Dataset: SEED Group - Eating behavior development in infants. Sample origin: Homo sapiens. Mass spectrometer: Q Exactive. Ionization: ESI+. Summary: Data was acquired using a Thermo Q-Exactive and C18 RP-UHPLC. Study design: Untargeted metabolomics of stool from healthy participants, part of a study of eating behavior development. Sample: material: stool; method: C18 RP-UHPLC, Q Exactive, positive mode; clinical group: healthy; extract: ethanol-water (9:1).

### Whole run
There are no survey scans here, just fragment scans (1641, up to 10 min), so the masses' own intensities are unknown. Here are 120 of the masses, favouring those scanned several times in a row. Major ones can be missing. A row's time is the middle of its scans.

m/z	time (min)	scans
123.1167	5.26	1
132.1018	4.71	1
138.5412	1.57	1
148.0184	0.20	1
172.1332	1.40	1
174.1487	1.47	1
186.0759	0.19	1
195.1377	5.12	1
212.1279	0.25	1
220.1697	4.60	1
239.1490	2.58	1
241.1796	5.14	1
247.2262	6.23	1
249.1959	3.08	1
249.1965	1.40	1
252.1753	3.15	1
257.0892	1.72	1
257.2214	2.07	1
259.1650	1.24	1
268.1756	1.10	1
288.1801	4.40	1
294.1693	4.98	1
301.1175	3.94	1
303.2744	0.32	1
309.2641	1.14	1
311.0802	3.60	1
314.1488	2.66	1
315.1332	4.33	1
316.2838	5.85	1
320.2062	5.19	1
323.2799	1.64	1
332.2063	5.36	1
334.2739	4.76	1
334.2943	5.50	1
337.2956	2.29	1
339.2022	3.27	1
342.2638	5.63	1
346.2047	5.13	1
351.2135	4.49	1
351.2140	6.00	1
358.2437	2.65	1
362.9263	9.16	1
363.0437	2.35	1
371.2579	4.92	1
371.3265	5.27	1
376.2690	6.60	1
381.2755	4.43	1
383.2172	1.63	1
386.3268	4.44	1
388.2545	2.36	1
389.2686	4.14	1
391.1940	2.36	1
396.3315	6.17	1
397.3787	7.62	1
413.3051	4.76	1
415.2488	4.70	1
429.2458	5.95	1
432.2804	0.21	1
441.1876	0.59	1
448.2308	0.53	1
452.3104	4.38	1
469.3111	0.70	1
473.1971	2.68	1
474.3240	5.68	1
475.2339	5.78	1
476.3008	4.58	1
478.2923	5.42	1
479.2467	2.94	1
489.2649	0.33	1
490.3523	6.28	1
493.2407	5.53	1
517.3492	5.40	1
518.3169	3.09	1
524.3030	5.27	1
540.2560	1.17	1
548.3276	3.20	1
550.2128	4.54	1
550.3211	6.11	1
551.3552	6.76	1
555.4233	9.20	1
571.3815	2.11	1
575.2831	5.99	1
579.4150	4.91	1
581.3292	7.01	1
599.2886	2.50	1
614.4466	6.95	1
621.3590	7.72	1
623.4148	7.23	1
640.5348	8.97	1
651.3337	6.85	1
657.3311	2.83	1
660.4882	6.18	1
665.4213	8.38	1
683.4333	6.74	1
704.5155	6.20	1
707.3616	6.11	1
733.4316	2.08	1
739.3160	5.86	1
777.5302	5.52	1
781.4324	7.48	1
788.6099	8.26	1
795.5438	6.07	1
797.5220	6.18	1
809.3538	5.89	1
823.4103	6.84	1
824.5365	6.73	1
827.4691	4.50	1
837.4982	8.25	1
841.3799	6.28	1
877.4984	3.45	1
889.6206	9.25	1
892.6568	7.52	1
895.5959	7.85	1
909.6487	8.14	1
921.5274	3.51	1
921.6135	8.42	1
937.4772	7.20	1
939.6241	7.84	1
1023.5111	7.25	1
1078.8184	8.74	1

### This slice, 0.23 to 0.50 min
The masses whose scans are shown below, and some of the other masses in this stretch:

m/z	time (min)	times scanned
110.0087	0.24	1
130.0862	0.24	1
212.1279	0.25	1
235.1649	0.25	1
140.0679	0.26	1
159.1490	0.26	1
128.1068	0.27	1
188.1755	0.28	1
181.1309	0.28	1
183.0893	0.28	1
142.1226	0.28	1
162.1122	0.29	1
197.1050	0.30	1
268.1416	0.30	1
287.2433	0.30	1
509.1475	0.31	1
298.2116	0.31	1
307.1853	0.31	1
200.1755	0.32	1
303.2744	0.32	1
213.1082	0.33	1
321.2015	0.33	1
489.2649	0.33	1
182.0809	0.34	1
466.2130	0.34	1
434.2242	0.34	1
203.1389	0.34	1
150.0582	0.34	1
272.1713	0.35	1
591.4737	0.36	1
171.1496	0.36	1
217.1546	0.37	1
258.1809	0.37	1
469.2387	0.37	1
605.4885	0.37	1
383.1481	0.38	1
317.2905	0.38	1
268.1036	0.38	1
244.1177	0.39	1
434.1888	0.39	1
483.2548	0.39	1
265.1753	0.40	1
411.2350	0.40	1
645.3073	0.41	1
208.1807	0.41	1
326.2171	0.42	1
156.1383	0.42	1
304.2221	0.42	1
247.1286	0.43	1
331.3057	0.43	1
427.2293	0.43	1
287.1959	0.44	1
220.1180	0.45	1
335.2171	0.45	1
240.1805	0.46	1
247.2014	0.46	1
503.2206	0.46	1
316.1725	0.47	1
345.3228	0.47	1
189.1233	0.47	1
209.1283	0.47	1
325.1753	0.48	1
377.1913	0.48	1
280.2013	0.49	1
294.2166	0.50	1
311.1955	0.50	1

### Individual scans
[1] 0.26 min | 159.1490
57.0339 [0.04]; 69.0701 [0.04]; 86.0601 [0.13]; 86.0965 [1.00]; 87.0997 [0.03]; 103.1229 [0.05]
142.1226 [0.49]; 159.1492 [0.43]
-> Level 2: C3:0 Cadaverine | C8H18N2O | [M+H]+ | CCC(=O)NCCCCCN.
Peak formulas, by exact mass: m/z 159.1492 C8H19N2O+ (precursor) | m/z 142.1226 C8H16NO+ loss of NH3 | m/z 103.1229 C5H15N2+ loss of C3H4O | m/z 86.0965 C5H12N+ loss of C3H7NO | m/z 86.0601 C4H8NO+ loss of C4H11N | m/z 69.0701 C5H9+ loss of C3H10N2O | m/z 57.0339 C3H5O+

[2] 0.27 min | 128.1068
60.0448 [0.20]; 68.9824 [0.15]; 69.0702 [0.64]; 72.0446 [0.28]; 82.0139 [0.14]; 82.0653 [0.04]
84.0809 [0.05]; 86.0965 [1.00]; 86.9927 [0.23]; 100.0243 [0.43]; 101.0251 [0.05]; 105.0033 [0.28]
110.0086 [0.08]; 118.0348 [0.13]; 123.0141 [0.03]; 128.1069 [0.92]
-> Composition C7H14NO+; not identified further. Confidence 0.97.
Peak formulas, by exact mass: m/z 128.1069 C7H14NO+ (precursor) | m/z 86.0965 C5H12N+ loss of C2H2O | m/z 84.0809 C5H10N+ loss of C2H4O | m/z 82.0653 C5H8N+ loss of C2H6O | m/z 72.0446 C3H6NO+ loss of C4H8 | m/z 69.0702 C5H9+ loss of C2H5NO | m/z 60.0448 C2H6NO+ loss of C5H8

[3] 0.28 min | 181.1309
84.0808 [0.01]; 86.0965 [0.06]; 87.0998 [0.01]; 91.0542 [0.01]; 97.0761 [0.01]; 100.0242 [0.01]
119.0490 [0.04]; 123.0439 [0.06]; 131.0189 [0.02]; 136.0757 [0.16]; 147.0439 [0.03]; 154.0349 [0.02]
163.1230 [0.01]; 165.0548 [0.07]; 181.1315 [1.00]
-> Comes out with scan 1, and together they fit one molecule, C8H18N2O, as [M+H]+ there and [M+Na]+ here. The ion is then C8H18N2NaO+.

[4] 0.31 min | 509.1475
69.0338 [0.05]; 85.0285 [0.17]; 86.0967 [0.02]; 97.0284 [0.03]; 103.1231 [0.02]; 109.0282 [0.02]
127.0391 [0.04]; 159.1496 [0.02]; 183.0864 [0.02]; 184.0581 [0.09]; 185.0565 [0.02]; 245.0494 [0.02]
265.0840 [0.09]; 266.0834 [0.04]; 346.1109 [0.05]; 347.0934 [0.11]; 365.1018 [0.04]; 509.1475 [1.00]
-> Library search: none. No confident formula. Neutral losses: C6H10O5 to 347.0934. Fragments with one fitting formula: 159.1496 C8H19N2O+, 127.0391 C6H7O3+, 103.1231 C5H15N2+, 97.0284 C5H5O2+, 86.0967 C5H12N+, 85.0285 C4H5O2+, 69.0338 C4H5O+.

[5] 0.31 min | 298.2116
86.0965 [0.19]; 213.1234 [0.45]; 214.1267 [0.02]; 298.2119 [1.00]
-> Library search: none. Ranked ion formulas (unconfirmed): C15H28N3O3+, score 0.61. Top candidate: [M+H]+ of C15H27N3O3. If C15H28N3O3+: fragments: 213.1234 C10H17N2O3+, 86.0965 C5H12N+.

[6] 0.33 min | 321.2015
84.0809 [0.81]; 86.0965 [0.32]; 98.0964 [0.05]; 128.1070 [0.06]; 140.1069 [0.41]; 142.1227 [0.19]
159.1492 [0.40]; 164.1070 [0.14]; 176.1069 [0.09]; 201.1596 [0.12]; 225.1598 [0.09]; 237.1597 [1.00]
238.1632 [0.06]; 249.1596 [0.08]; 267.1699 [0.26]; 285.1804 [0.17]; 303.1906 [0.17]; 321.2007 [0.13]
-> Ion C14H29N2O6+, likely [M+H]+ of C14H28N2O6; structure open. Confidence 0.96.
Candidates for C14H28N2O6 [M+H]+, with the chance of each: CCC(=O)NCCCCCNCC(=O)C(O)C(O)C(O)CO (in silico) 20% | something else 80%
Peak formulas, by exact mass: m/z 321.2007 C14H29N2O6+ (precursor) | m/z 303.1906 C14H27N2O5+ loss of H2O | m/z 285.1804 C14H25N2O4+ loss of 2 H2O | m/z 267.1699 C14H23N2O3+ loss of 3 H2O | m/z 249.1596 C14H21N2O2+ | m/z 237.1597 C13H21N2O2+ | m/z 225.1598 C12H21N2O2+ | m/z 201.1596 C10H21N2O2+ | m/z 176.1069 C11H14NO+ | m/z 164.1070 C10H14NO+ | m/z 159.1492 C8H19N2O+ | m/z 142.1227 C8H16NO+ | m/z 140.1069 C8H14NO+ | m/z 128.1070 C7H14NO+ | m/z 98.0964 C6H12N+ | m/z 86.0965 C5H12N+ | m/z 84.0809 C5H10N+

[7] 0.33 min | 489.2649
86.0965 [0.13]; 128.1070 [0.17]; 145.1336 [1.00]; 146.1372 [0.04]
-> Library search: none. Ranked ion formulas (unconfirmed): C19H41N2O12+, score 0.15. Fragments with one fitting formula: 145.1336 C7H17N2O+, 128.1070 C7H14NO+, 86.0965 C5H12N+.

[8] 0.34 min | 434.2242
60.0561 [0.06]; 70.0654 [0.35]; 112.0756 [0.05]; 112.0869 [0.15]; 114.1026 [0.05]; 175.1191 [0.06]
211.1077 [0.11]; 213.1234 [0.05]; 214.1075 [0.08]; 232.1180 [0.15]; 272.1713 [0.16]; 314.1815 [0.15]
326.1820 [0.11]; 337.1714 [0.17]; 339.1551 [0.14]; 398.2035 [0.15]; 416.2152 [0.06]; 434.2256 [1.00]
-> Ion C17H32N5O8+, likely [M+H]+ of C17H31N5O8; structure open. Confidence 0.97. Class: Carboxylic acids and derivatives.
Peak formulas, by exact mass: m/z 434.2256 C17H32N5O8+ (precursor) | m/z 416.2152 C17H30N5O7+ loss of H2O | m/z 398.2035 C17H28N5O6+ loss of 2 H2O | m/z 339.1551 C16H23N2O6+ | m/z 337.1714 C12H25N4O7+ loss of C5H7NO | m/z 272.1713 C11H22N5O3+ | m/z 232.1180 C10H18NO5+ | m/z 214.1075 C10H16NO4+ | m/z 213.1234 C10H17N2O3+ | m/z 211.1077 C10H15N2O3+ | m/z 175.1191 C6H15N4O2+ | m/z 114.1026 C5H12N3+ | m/z 112.0869 C5H10N3+ | m/z 112.0756 C6H10NO+ | m/z 70.0654 C4H8N+

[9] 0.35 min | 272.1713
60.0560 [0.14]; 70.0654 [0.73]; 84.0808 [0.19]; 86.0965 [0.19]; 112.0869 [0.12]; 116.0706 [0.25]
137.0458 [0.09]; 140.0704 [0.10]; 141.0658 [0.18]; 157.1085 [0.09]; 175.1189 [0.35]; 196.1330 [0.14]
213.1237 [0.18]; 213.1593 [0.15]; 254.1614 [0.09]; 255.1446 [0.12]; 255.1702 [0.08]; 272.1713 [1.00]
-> Formula C11H21N5O3, ion [M+H]+. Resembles Prolylarginine (N=C(N)NCCCC(NC(=O)C1CCCN1)C(=O)O) but not peak for peak; possibly an isomer. Belongs to Organic acids and derivatives / Carboxylic acids and derivatives.
Peak formulas, by exact mass: m/z 272.1713 C11H22N5O3+ (precursor) | m/z 255.1446 C11H19N4O3+ loss of NH3 | m/z 254.1614 C11H20N5O2+ loss of H2O | m/z 213.1237 C10H17N2O3+ loss of CH5N3 | m/z 175.1189 C6H15N4O2+ loss of C5H7NO | m/z 157.1085 C6H13N4O+ | m/z 141.0658 C6H9N2O2+ | m/z 116.0706 C5H10NO2+ | m/z 112.0869 C5H10N3+ | m/z 84.0808 C5H10N+ | m/z 70.0654 C4H8N+

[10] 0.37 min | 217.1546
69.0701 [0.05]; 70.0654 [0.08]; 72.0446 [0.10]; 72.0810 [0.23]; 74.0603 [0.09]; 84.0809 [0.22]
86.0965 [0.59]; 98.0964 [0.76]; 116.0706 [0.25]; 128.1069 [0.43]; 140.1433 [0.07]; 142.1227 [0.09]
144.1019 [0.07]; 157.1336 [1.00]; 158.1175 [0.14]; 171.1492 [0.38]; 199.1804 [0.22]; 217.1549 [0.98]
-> Ion C10H21N2O3+, likely [M+H]+ of C10H20N2O3; structure open. Confidence 0.88. Class: Carboxylic acids and derivatives.
Peak formulas, by exact mass: m/z 217.1549 C10H21N2O3+ (precursor) | m/z 171.1492 C9H19N2O+ loss of CH2O2 | m/z 158.1175 C8H16NO2+ loss of C2H5NO | m/z 157.1336 C8H17N2O+ loss of C2H4O2 | m/z 144.1019 C7H14NO2+ loss of C3H7NO | m/z 142.1227 C8H16NO+ loss of C2H5NO2 | m/z 140.1433 C9H18N+ loss of CH3NO3 | m/z 128.1069 C7H14NO+ loss of C3H7NO2 | m/z 116.0706 C5H10NO2+ | m/z 98.0964 C6H12N+ | m/z 86.0965 C5H12N+ | m/z 84.0809 C5H10N+ | m/z 74.0603 C3H8NO+ | m/z 72.0810 C4H10N+ | m/z 72.0446 C3H6NO+ | m/z 70.0654 C4H8N+ | m/z 69.0701 C5H9+

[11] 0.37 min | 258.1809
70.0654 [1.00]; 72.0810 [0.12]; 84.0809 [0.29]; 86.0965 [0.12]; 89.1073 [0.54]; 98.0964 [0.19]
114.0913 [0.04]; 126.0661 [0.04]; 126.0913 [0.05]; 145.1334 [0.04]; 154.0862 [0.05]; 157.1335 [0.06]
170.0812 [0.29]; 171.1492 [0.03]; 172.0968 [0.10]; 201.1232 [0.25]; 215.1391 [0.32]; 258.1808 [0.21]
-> Best ion formula, uncertain: C12H24N3O3+. Confidence 0.51.
Peak formulas, by exact mass: m/z 258.1808 C12H24N3O3+ (precursor) | m/z 215.1391 C10H19N2O3+ loss of C2H5N | m/z 201.1232 C9H17N2O3+ loss of C3H7N | m/z 172.0968 C8H14NO3+ loss of C4H10N2 | m/z 170.0812 C8H12NO3+ loss of C4H12N2 | m/z 157.1335 C8H17N2O+ | m/z 154.0862 C8H12NO2+ | m/z 126.0913 C7H12NO+ | m/z 98.0964 C6H12N+ | m/z 89.1073 C4H13N2+ | m/z 86.0965 C5H12N+ | m/z 84.0809 C5H10N+ | m/z 72.0810 C4H10N+ | m/z 70.0654 C4H8N+

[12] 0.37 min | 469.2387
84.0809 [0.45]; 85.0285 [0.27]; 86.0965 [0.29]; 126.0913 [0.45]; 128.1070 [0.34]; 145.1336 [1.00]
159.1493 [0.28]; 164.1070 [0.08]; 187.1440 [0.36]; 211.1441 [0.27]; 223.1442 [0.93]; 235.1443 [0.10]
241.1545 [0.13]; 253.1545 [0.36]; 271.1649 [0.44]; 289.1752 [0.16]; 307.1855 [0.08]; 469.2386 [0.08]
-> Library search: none. Ranked ion formulas (unconfirmed): C19H37N2O11+, score 0.77. Top candidate: [M+H]+ of C19H36N2O11. If C19H37N2O11+: assigned product ions: 307.1855 C13H27N2O6+, 289.1752 C13H25N2O5+, 271.1649 C13H23N2O4+, 253.1545 C13H21N2O3+, 241.1545 C12H21N2O3+, 235.1443 C13H19N2O2+, 223.1442 C12H19N2O2+, 211.1441 C11H19N2O2+, 187.1440 C9H19N2O2+, 164.1070 C10H14NO+, 159.1493 C8H19N2O+, 145.1336 C7H17N2O+, 128.1070 C7H14NO+, 126.0913 C7H12NO+, 86.0965 C5H12N+, 85.0285 C4H5O2+, 84.0809 C5H10N+. Neutral losses: C6H12O6 to 289.1752, C12H20O10 to 145.1336.

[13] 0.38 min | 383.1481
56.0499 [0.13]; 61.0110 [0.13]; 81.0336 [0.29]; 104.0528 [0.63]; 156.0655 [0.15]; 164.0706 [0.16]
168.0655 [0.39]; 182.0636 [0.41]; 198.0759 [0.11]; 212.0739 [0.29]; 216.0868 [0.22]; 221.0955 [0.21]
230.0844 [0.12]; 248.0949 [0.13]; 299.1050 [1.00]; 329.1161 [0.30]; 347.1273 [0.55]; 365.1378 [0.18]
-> Ion C14H27N2O8S+, likely [M+H]+ of C14H26N2O8S; structure open. Confidence 0.96. Class: Carboxylic acids and derivatives.
Candidates for C14H26N2O8S [M+H]+, with the chance of each: CSCCC(NCC(=O)C(O)C(O)C(O)CO)C(=O)NC(C)C(=O)O (in silico) 9% | CSCCC(NC(=O)C(C)NCC(=O)C(O)C(O)C(O)CO)C(=O)O (in silico) 3% | something else 88%
Peak formulas, by exact mass: m/z 365.1378 C14H25N2O7S+ loss of H2O | m/z 347.1273 C14H23N2O6S+ loss of 2 H2O | m/z 329.1161 C14H21N2O5S+ loss of 3 H2O | m/z 299.1050 C13H19N2O4S+ | m/z 248.0949 C10H18NO4S+ | m/z 230.0844 C10H16NO3S+ | m/z 221.0955 C8H17N2O3S+ | m/z 216.0868 C9H14NO5+ | m/z 198.0759 C9H12NO4+ | m/z 182.0636 C9H12NOS+ | m/z 168.0655 C8H10NO3+ | m/z 164.0706 C9H10NO2+ | m/z 156.0655 C7H10NO3+ | m/z 104.0528 C4H10NS+ | m/z 81.0336 C5H5O+ | m/z 61.0110 C2H5S+ | m/z 56.0499 C3H6N+

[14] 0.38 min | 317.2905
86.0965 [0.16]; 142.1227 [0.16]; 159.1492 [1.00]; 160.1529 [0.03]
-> Composition C16H37N4O2+; not identified further. Confidence 0.99.
Peak formulas, by exact mass: m/z 159.1492 C8H19N2O+ | m/z 142.1227 C8H16NO+ | m/z 86.0965 C5H12N+

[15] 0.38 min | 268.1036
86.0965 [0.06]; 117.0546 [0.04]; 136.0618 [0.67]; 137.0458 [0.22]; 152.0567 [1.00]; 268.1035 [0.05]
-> Ion C10H14N5O4+, likely [M+H]+ of C10H13N5O4; structure open. Confidence 0.98. Class: Purine nucleosides.
Candidates for C10H13N5O4 [M+H]+, with the chance of each: 2'-Deoxyguanosine, N=c1nc(O)c2ncn(C3CC(O)C(CO)O3)c2[nH]1 14% | something else 86%
Peak formulas, by exact mass: m/z 268.1035 C10H14N5O4+ (precursor) | m/z 152.0567 C5H6N5O+ | m/z 137.0458 C5H5N4O+ | m/z 136.0618 C5H6N5+

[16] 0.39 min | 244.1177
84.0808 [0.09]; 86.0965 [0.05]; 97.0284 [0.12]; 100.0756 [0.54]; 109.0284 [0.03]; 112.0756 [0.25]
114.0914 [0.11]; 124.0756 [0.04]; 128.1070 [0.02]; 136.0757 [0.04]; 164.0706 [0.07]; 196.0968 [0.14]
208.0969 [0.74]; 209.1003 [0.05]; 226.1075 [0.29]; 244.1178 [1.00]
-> Composition C11H18NO5+; not identified further. Confidence 0.99. Class: Organooxygen compounds.
Peak formulas, by exact mass: m/z 244.1178 C11H18NO5+ (precursor) | m/z 226.1075 C11H16NO4+ loss of H2O | m/z 208.0969 C11H14NO3+ loss of 2 H2O | m/z 196.0968 C10H14NO3+ loss of CH4O2 | m/z 164.0706 C9H10NO2+ | m/z 136.0757 C8H10NO+ | m/z 124.0756 C7H10NO+ | m/z 114.0914 C6H12NO+ | m/z 112.0756 C6H10NO+ | m/z 109.0284 C6H5O2+ | m/z 100.0756 C5H10NO+ | m/z 97.0284 C5H5O2+ | m/z 86.0965 C5H12N+ | m/z 84.0808 C5H10N+

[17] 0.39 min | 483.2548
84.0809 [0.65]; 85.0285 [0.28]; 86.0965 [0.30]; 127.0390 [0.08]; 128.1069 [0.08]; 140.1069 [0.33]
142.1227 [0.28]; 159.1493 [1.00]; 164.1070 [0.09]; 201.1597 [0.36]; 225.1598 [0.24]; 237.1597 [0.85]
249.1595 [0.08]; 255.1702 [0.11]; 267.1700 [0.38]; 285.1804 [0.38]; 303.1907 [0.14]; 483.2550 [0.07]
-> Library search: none. Ranked ion formulas (unconfirmed): C20H39N2O11+, score 0.69; C21H35N6O7+, score 0.17. If C20H39N2O11+: assigned product ions: 303.1907 C14H27N2O5+, 285.1804 C14H25N2O4+, 255.1702 C13H23N2O3+, 249.1595 C14H21N2O2+, 237.1597 C13H21N2O2+, 225.1598 C12H21N2O2+, 201.1597 C10H21N2O2+, 164.1070 C10H14NO+, 159.1493 C8H19N2O+, 142.1227 C8H16NO+, 140.1069 C8H14NO+, 128.1069 C7H14NO+, 127.0390 C6H7O3+, 86.0965 C5H12N+, 85.0285 C4H5O2+, 84.0809 C5H10N+. Neutral losses: C6H12O6 to 303.1907, C12H20O10 to 159.1493.

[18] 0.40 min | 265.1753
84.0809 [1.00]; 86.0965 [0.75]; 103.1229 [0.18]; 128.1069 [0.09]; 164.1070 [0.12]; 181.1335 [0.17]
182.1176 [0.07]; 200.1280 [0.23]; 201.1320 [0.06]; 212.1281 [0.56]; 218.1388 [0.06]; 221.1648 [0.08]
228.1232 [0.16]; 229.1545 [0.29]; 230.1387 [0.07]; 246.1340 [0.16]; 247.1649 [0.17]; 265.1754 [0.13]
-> Ion C11H25N2O5+, likely [M+H]+ of C11H24N2O5; structure open. Confidence 0.96. Class: Organooxygen compounds.
Candidates for C11H24N2O5 [M+H]+, with the chance of each: NCCCCCNCC(=O)C(O)C(O)C(O)CO (in silico) 13% | NCCCCCNC(C=O)C(O)C(O)C(O)CO (in silico) 3% | something else 84%
Peak formulas, by exact mass: m/z 265.1754 C11H25N2O5+ (precursor) | m/z 247.1649 C11H23N2O4+ loss of H2O | m/z 230.1387 C11H20NO4+ loss of H2O + NH3 | m/z 229.1545 C11H21N2O3+ loss of 2 H2O | m/z 218.1388 C10H20NO4+ loss of CH5NO | m/z 212.1281 C11H18NO3+ loss of 2 H2O + NH3 | m/z 200.1280 C10H18NO3+ | m/z 182.1176 C10H16NO2+ | m/z 181.1335 C10H17N2O+ | m/z 164.1070 C10H14NO+ | m/z 128.1069 C7H14NO+ | m/z 103.1229 C5H15N2+ | m/z 86.0965 C5H12N+ | m/z 84.0809 C5H10N+

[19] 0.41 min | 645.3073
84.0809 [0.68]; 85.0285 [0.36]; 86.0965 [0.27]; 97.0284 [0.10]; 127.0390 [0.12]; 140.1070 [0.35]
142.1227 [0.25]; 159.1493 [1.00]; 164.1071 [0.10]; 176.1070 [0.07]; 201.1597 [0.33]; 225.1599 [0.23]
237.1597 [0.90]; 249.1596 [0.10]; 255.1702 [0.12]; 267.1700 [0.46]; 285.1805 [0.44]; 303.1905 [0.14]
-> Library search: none. Ranked ion formulas (unconfirmed): C26H49N2O16+, score 0.26. Fragments with one fitting formula: 164.1071 C10H14NO+, 159.1493 C8H19N2O+, 142.1227 C8H16NO+, 140.1070 C8H14NO+, 127.0390 C6H7O3+, 97.0284 C5H5O2+, 86.0965 C5H12N+, 85.0285 C4H5O2+, 84.0809 C5H10N+.

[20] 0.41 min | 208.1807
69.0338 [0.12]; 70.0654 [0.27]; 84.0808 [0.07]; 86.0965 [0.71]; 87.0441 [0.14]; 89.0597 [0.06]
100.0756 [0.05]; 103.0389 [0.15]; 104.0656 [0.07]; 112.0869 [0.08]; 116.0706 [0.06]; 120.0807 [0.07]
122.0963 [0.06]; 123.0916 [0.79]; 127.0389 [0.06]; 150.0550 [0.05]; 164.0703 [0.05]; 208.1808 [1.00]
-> Ion C12H22N3+, likely [M+H]+ of C12H21N3; structure open. Confidence 0.80.
Peak formulas, by exact mass: m/z 208.1808 C12H22N3+ (precursor) | m/z 123.0916 C7H11N2+ loss of C5H11N | m/z 122.0963 C8H12N+ loss of C4H10N2 | m/z 120.0807 C8H10N+ loss of C4H12N2 | m/z 112.0869 C5H10N3+ loss of C7H12 | m/z 86.0965 C5H12N+ | m/z 84.0808 C5H10N+ | m/z 70.0654 C4H8N+

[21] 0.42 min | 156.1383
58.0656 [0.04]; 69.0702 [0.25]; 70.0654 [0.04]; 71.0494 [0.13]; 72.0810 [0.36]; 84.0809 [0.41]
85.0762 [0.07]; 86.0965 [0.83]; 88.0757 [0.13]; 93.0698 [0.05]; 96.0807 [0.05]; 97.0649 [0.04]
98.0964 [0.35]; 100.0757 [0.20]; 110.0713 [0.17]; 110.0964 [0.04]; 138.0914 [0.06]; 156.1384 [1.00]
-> Best ion formula, uncertain: C9H18NO+. Confidence 0.81.
Peak formulas, by exact mass: m/z 156.1384 C9H18NO+ (precursor) | m/z 110.0964 C7H12N+ loss of C2H6O | m/z 100.0757 C5H10NO+ loss of C4H8 | m/z 98.0964 C6H12N+ loss of C3H6O | m/z 97.0649 C6H9O+ loss of C3H9N | m/z 96.0807 C6H10N+ loss of C3H8O | m/z 93.0698 C7H9+ | m/z 88.0757 C4H10NO+ loss of C5H8 | m/z 86.0965 C5H12N+ loss of C4H6O | m/z 84.0809 C5H10N+ loss of C4H8O | m/z 72.0810 C4H10N+ loss of C5H8O | m/z 71.0494 C4H7O+ loss of C5H11N | m/z 70.0654 C4H8N+ loss of C5H10O | m/z 69.0702 C5H9+ loss of C4H9NO | m/z 58.0656 C3H8N+ loss of C6H10O

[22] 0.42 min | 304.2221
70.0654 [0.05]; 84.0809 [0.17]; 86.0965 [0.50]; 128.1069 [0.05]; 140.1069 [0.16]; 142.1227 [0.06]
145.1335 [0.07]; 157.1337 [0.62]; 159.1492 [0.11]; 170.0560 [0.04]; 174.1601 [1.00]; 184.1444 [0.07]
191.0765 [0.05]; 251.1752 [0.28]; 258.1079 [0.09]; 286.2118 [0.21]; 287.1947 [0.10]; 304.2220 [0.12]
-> [M+H]+ of C14H29N3O4; best candidate, uncertain: CC(C)(CO)C(O)C(=O)NCCC(=O)NCCCCCN. Confidence 0.64. Class: Carboxylic acids and derivatives.
Candidates for C14H29N3O4 [M+H]+, with the chance of each: CC(C)(CO)C(O)C(=O)NCCC(=O)NCCCCCN 64% | something else 36%
Peak formulas, by exact mass: m/z 304.2220 C14H30N3O4+ (precursor) | m/z 286.2118 C14H28N3O3+ loss of H2O | m/z 251.1752 C14H23N2O2+ loss of 2 H2O + NH3 | m/z 184.1444 C9H18N3O+ | m/z 174.1601 C8H20N3O+ | m/z 159.1492 C8H19N2O+ | m/z 157.1337 C8H17N2O+ | m/z 145.1335 C7H17N2O+ | m/z 142.1227 C8H16NO+ | m/z 140.1069 C8H14NO+ | m/z 128.1069 C7H14NO+ | m/z 86.0965 C5H12N+ | m/z 84.0809 C5H10N+ | m/z 70.0654 C4H8N+

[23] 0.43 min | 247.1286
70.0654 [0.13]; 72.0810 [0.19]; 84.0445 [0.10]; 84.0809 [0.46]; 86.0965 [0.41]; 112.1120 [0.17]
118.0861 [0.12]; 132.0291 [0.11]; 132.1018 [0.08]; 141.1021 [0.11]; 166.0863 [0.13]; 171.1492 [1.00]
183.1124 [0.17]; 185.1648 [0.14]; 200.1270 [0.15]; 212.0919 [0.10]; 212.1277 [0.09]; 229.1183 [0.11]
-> Ion C10H19N2O5+, likely [M+H]+ of C10H18N2O5; structure open. Confidence 0.98. Class: Carboxylic acids and derivatives.
Peak formulas, by exact mass: m/z 229.1183 C10H17N2O4+ loss of H2O | m/z 212.0919 C10H14NO4+ loss of H2O + NH3 | m/z 183.1124 C9H15N2O2+ loss of CH2O2 + H2O | m/z 166.0863 C9H12NO2+ | m/z 141.1021 C7H13N2O+ | m/z 132.1018 C6H14NO2+ | m/z 132.0291 C4H6NO4+ | m/z 118.0861 C5H12NO2+ | m/z 112.1120 C7H14N+ | m/z 86.0965 C5H12N+ | m/z 84.0809 C5H10N+ | m/z 84.0445 C4H6NO+ | m/z 72.0810 C4H10N+ | m/z 70.0654 C4H8N+

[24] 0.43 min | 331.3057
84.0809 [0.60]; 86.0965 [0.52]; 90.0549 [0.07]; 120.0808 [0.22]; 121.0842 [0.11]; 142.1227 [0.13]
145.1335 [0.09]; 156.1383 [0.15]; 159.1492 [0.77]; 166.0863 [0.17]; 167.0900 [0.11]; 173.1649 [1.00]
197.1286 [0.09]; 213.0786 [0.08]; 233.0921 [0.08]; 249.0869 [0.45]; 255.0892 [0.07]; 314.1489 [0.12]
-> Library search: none. No confident formula. Fragments with one fitting formula: 173.1649 C9H21N2O+, 159.1492 C8H19N2O+, 156.1383 C9H18NO+, 145.1335 C7H17N2O+, 142.1227 C8H16NO+, 120.0808 C8H10N+, 90.0549 C3H8NO2+, 86.0965 C5H12N+, 84.0809 C5H10N+.

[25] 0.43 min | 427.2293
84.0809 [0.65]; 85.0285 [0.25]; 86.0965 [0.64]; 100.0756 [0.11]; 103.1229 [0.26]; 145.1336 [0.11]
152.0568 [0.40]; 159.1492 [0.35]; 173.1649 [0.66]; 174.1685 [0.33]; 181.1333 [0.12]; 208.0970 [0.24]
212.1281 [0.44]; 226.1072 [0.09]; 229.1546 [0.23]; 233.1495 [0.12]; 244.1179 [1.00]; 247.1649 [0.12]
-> Ion C17H35N2O10+, likely [M+H]+ of C17H34N2O10; structure open. This scan alone may not settle the call. Confidence 0.71.
Peak formulas, by exact mass: m/z 247.1649 C11H23N2O4+ | m/z 233.1495 C10H21N2O4+ | m/z 229.1546 C11H21N2O3+ | m/z 226.1072 C11H16NO4+ | m/z 212.1281 C11H18NO3+ | m/z 208.0970 C11H14NO3+ | m/z 181.1333 C10H17N2O+ | m/z 173.1649 C9H21N2O+ | m/z 159.1492 C8H19N2O+ | m/z 145.1336 C7H17N2O+ | m/z 103.1229 C5H15N2+ | m/z 100.0756 C5H10NO+ | m/z 86.0965 C5H12N+ | m/z 85.0285 C4H5O2+ | m/z 84.0809 C5H10N+

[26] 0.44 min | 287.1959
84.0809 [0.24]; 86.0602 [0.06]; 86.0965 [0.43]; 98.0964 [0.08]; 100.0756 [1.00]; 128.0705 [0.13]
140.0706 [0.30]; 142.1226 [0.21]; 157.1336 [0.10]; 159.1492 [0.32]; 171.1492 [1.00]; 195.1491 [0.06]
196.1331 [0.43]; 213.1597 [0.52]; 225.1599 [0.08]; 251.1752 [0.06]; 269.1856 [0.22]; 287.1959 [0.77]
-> Comes out with scan 22, and the two masses fit one molecule, C14H29N3O4, as [M+H]+ there and [M+H-NH3]+ here. That would make the ion C14H27N2O4+.
Peak formulas, by exact mass: m/z 287.1959 C14H27N2O4+ (precursor) | m/z 269.1856 C14H25N2O3+ loss of H2O | m/z 251.1752 C14H23N2O2+ loss of 2 H2O | m/z 225.1599 C12H21N2O2+ loss of C2H6O2 | m/z 213.1597 C11H21N2O2+ loss of C3H6O2 | m/z 196.1331 C11H18NO2+ loss of C3H9NO2 | m/z 195.1491 C11H19N2O+ loss of C3H8O3 | m/z 171.1492 C9H19N2O+ | m/z 159.1492 C8H19N2O+ | m/z 157.1336 C8H17N2O+ | m/z 142.1226 C8H16NO+ | m/z 140.0706 C7H10NO2+ | m/z 128.0705 C6H10NO2+ | m/z 100.0756 C5H10NO+ | m/z 98.0964 C6H12N+ | m/z 86.0965 C5H12N+ | m/z 86.0602 C4H8NO+ | m/z 84.0809 C5H10N+

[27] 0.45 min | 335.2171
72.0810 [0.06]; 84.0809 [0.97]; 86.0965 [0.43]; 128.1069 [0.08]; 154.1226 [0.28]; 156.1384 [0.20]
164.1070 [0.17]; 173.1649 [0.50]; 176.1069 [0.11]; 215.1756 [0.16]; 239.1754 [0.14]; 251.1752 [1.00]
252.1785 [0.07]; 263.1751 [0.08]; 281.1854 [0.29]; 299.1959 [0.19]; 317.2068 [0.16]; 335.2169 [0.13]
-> Ion C15H31N2O6+, likely [M+H]+ of C15H30N2O6; structure open. Confidence 0.95.
Candidates for C15H30N2O6 [M+H]+, with the chance of each: CCCC(=O)NCCCCCNCC(=O)C(O)C(O)C(O)CO (in silico) 11% | something else 89%
Peak formulas, by exact mass: m/z 335.2169 C15H31N2O6+ (precursor) | m/z 317.2068 C15H29N2O5+ loss of H2O | m/z 299.1959 C15H27N2O4+ loss of 2 H2O | m/z 281.1854 C15H25N2O3+ loss of 3 H2O | m/z 263.1751 C15H23N2O2+ | m/z 251.1752 C14H23N2O2+ | m/z 239.1754 C13H23N2O2+ | m/z 215.1756 C11H23N2O2+ | m/z 176.1069 C11H14NO+ | m/z 173.1649 C9H21N2O+ | m/z 164.1070 C10H14NO+ | m/z 156.1384 C9H18NO+ | m/z 154.1226 C9H16NO+ | m/z 128.1069 C7H14NO+ | m/z 86.0965 C5H12N+ | m/z 84.0809 C5H10N+ | m/z 72.0810 C4H10N+

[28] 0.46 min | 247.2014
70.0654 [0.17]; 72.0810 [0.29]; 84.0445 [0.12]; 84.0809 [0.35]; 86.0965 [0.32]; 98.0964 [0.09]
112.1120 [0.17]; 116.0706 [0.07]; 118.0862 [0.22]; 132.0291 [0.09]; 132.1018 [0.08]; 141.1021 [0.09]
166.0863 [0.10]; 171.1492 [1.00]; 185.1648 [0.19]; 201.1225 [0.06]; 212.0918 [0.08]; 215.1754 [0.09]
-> Ion C12H27N2O3+, likely [M+H]+ of C12H26N2O3; structure open. Confidence 0.81.
Peak formulas, by exact mass: m/z 215.1754 C11H23N2O2+ loss of CH4O | m/z 185.1648 C10H21N2O+ loss of C2H6O2 | m/z 171.1492 C9H19N2O+ loss of C3H8O2 | m/z 132.1018 C6H14NO2+ | m/z 118.0862 C5H12NO2+ | m/z 116.0706 C5H10NO2+ | m/z 112.1120 C7H14N+ | m/z 98.0964 C6H12N+ | m/z 86.0965 C5H12N+ | m/z 84.0809 C5H10N+ | m/z 84.0445 C4H6NO+ | m/z 72.0810 C4H10N+ | m/z 70.0654 C4H8N+

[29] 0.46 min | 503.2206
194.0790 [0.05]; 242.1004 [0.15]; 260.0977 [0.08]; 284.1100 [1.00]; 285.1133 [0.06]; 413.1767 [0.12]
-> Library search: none. Ranked ion formulas (unconfirmed): C26H35N2O6S+, score 0.25.

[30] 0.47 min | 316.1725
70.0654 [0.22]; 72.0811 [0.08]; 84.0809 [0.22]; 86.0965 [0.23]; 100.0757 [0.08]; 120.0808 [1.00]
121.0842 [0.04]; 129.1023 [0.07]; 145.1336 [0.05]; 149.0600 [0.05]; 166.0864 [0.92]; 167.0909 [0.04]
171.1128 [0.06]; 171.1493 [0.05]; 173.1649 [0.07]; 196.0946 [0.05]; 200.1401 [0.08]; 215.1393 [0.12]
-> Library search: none. No confident formula. Fragments with one fitting formula: 145.1336 C7H17N2O+, 129.1023 C6H13N2O+, 120.0808 C8H10N+, 100.0757 C5H10NO+, 86.0965 C5H12N+, 84.0809 C5H10N+, 72.0811 C4H10N+, 70.0654 C4H8N+.

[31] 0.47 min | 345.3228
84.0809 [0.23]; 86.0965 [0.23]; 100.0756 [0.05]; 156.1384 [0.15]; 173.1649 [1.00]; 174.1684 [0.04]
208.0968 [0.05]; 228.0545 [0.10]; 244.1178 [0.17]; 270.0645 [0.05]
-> Best ion formula, uncertain: C18H41N4O2+. Confidence 0.79.
Peak formulas, by exact mass: m/z 173.1649 C9H21N2O+ | m/z 156.1384 C9H18NO+ | m/z 100.0756 C5H10NO+ | m/z 86.0965 C5H12N+ | m/z 84.0809 C5H10N+

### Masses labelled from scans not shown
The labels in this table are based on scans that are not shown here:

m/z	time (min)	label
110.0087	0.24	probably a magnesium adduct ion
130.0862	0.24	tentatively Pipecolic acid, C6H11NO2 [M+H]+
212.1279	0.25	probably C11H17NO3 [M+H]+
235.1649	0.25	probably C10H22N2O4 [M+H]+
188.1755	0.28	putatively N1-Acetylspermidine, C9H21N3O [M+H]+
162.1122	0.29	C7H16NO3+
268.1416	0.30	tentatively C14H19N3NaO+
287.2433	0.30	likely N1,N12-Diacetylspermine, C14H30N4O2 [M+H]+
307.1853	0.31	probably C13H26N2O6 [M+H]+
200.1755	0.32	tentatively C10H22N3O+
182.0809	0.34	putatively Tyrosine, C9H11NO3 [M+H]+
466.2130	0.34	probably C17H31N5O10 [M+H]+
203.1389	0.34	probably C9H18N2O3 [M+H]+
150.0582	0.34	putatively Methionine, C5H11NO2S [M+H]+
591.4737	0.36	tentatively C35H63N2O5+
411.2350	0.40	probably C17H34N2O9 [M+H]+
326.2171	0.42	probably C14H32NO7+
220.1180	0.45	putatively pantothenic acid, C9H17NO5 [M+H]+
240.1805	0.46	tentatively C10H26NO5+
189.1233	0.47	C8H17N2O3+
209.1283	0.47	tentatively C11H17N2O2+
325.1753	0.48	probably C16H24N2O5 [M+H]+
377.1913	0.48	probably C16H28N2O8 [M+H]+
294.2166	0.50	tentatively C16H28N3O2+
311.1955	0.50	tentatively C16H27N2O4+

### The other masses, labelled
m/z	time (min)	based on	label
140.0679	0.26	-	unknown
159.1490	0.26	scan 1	putatively C3:0 Cadaverine, C8H18N2O [M+H]+
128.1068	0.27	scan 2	C7H14NO+
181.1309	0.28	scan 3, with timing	probably [M+Na]+ of the molecule that gives 159.1490 (putatively C3:0 Cadaverine)
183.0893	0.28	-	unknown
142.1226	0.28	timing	probably [M+H-NH3]+ of the molecule that gives 159.1490 (putatively C3:0 Cadaverine)
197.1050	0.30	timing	probably [M+K]+ of the molecule that gives 159.1490 (putatively C3:0 Cadaverine)
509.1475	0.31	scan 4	unknown
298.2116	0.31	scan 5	unknown
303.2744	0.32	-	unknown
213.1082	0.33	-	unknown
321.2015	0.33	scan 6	probably C14H28N2O6 [M+H]+
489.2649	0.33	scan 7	unknown
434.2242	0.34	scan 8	probably C17H31N5O8 [M+H]+
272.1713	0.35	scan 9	tentatively Prolylarginine or an isomer, C11H21N5O3 [M+H]+
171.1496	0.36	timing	probably [M+H-NH3]+ of the molecule that gives 188.1755 (putatively N1-Acetylspermidine)
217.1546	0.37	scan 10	probably C10H20N2O3 [M+H]+
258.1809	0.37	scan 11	tentatively C12H24N3O3+
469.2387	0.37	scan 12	unknown
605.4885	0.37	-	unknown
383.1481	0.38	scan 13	probably C14H26N2O8S [M+H]+
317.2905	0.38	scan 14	C16H37N4O2+
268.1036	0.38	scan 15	probably C10H13N5O4 [M+H]+
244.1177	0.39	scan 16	C11H18NO5+
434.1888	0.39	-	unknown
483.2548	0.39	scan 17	unknown
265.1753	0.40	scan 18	probably C11H24N2O5 [M+H]+
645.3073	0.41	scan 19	unknown
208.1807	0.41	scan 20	probably C12H21N3 [M+H]+
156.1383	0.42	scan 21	tentatively C9H18NO+
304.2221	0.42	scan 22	tentatively CC(C)(CO)C(O)C(=O)NCCC(=O)NCCCCCN, C14H29N3O4 [M+H]+
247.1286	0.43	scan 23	probably C10H18N2O5 [M+H]+
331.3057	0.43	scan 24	unknown
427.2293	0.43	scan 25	probably C17H34N2O10 [M+H]+
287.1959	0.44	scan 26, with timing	probably [M+H-NH3]+ of the molecule that gives 304.2221 (tentatively CC(C)(CO)C(O)C(=O)NCCC(=O)NCCCCCN)
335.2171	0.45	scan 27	probably C15H30N2O6 [M+H]+
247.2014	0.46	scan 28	probably C12H26N2O3 [M+H]+
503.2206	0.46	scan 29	unknown
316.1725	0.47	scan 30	unknown
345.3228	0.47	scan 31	tentatively C18H41N4O2+
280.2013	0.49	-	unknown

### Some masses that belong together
- At 0.26 min, 4 masses probably come from one molecule, putatively C3:0 Cadaverine (C8H18N2O): 159.1490 [M+H]+, 181.1309 [M+Na]+, 197.1050 [M+K]+ and 142.1226 [M+H-NH3]+.
- At 0.28 min, 2 masses probably come from one molecule, putatively N1-Acetylspermidine (C9H21N3O): 188.1755 [M+H]+ and 171.1496 [M+H-NH3]+.
- At 0.42 min, 2 masses probably come from one molecule, tentatively CC(C)(CO)C(O)C(=O)NCCC(=O)NCCCCCN (C14H29N3O4): 304.2221 [M+H]+ and 287.1959 [M+H-NH3]+.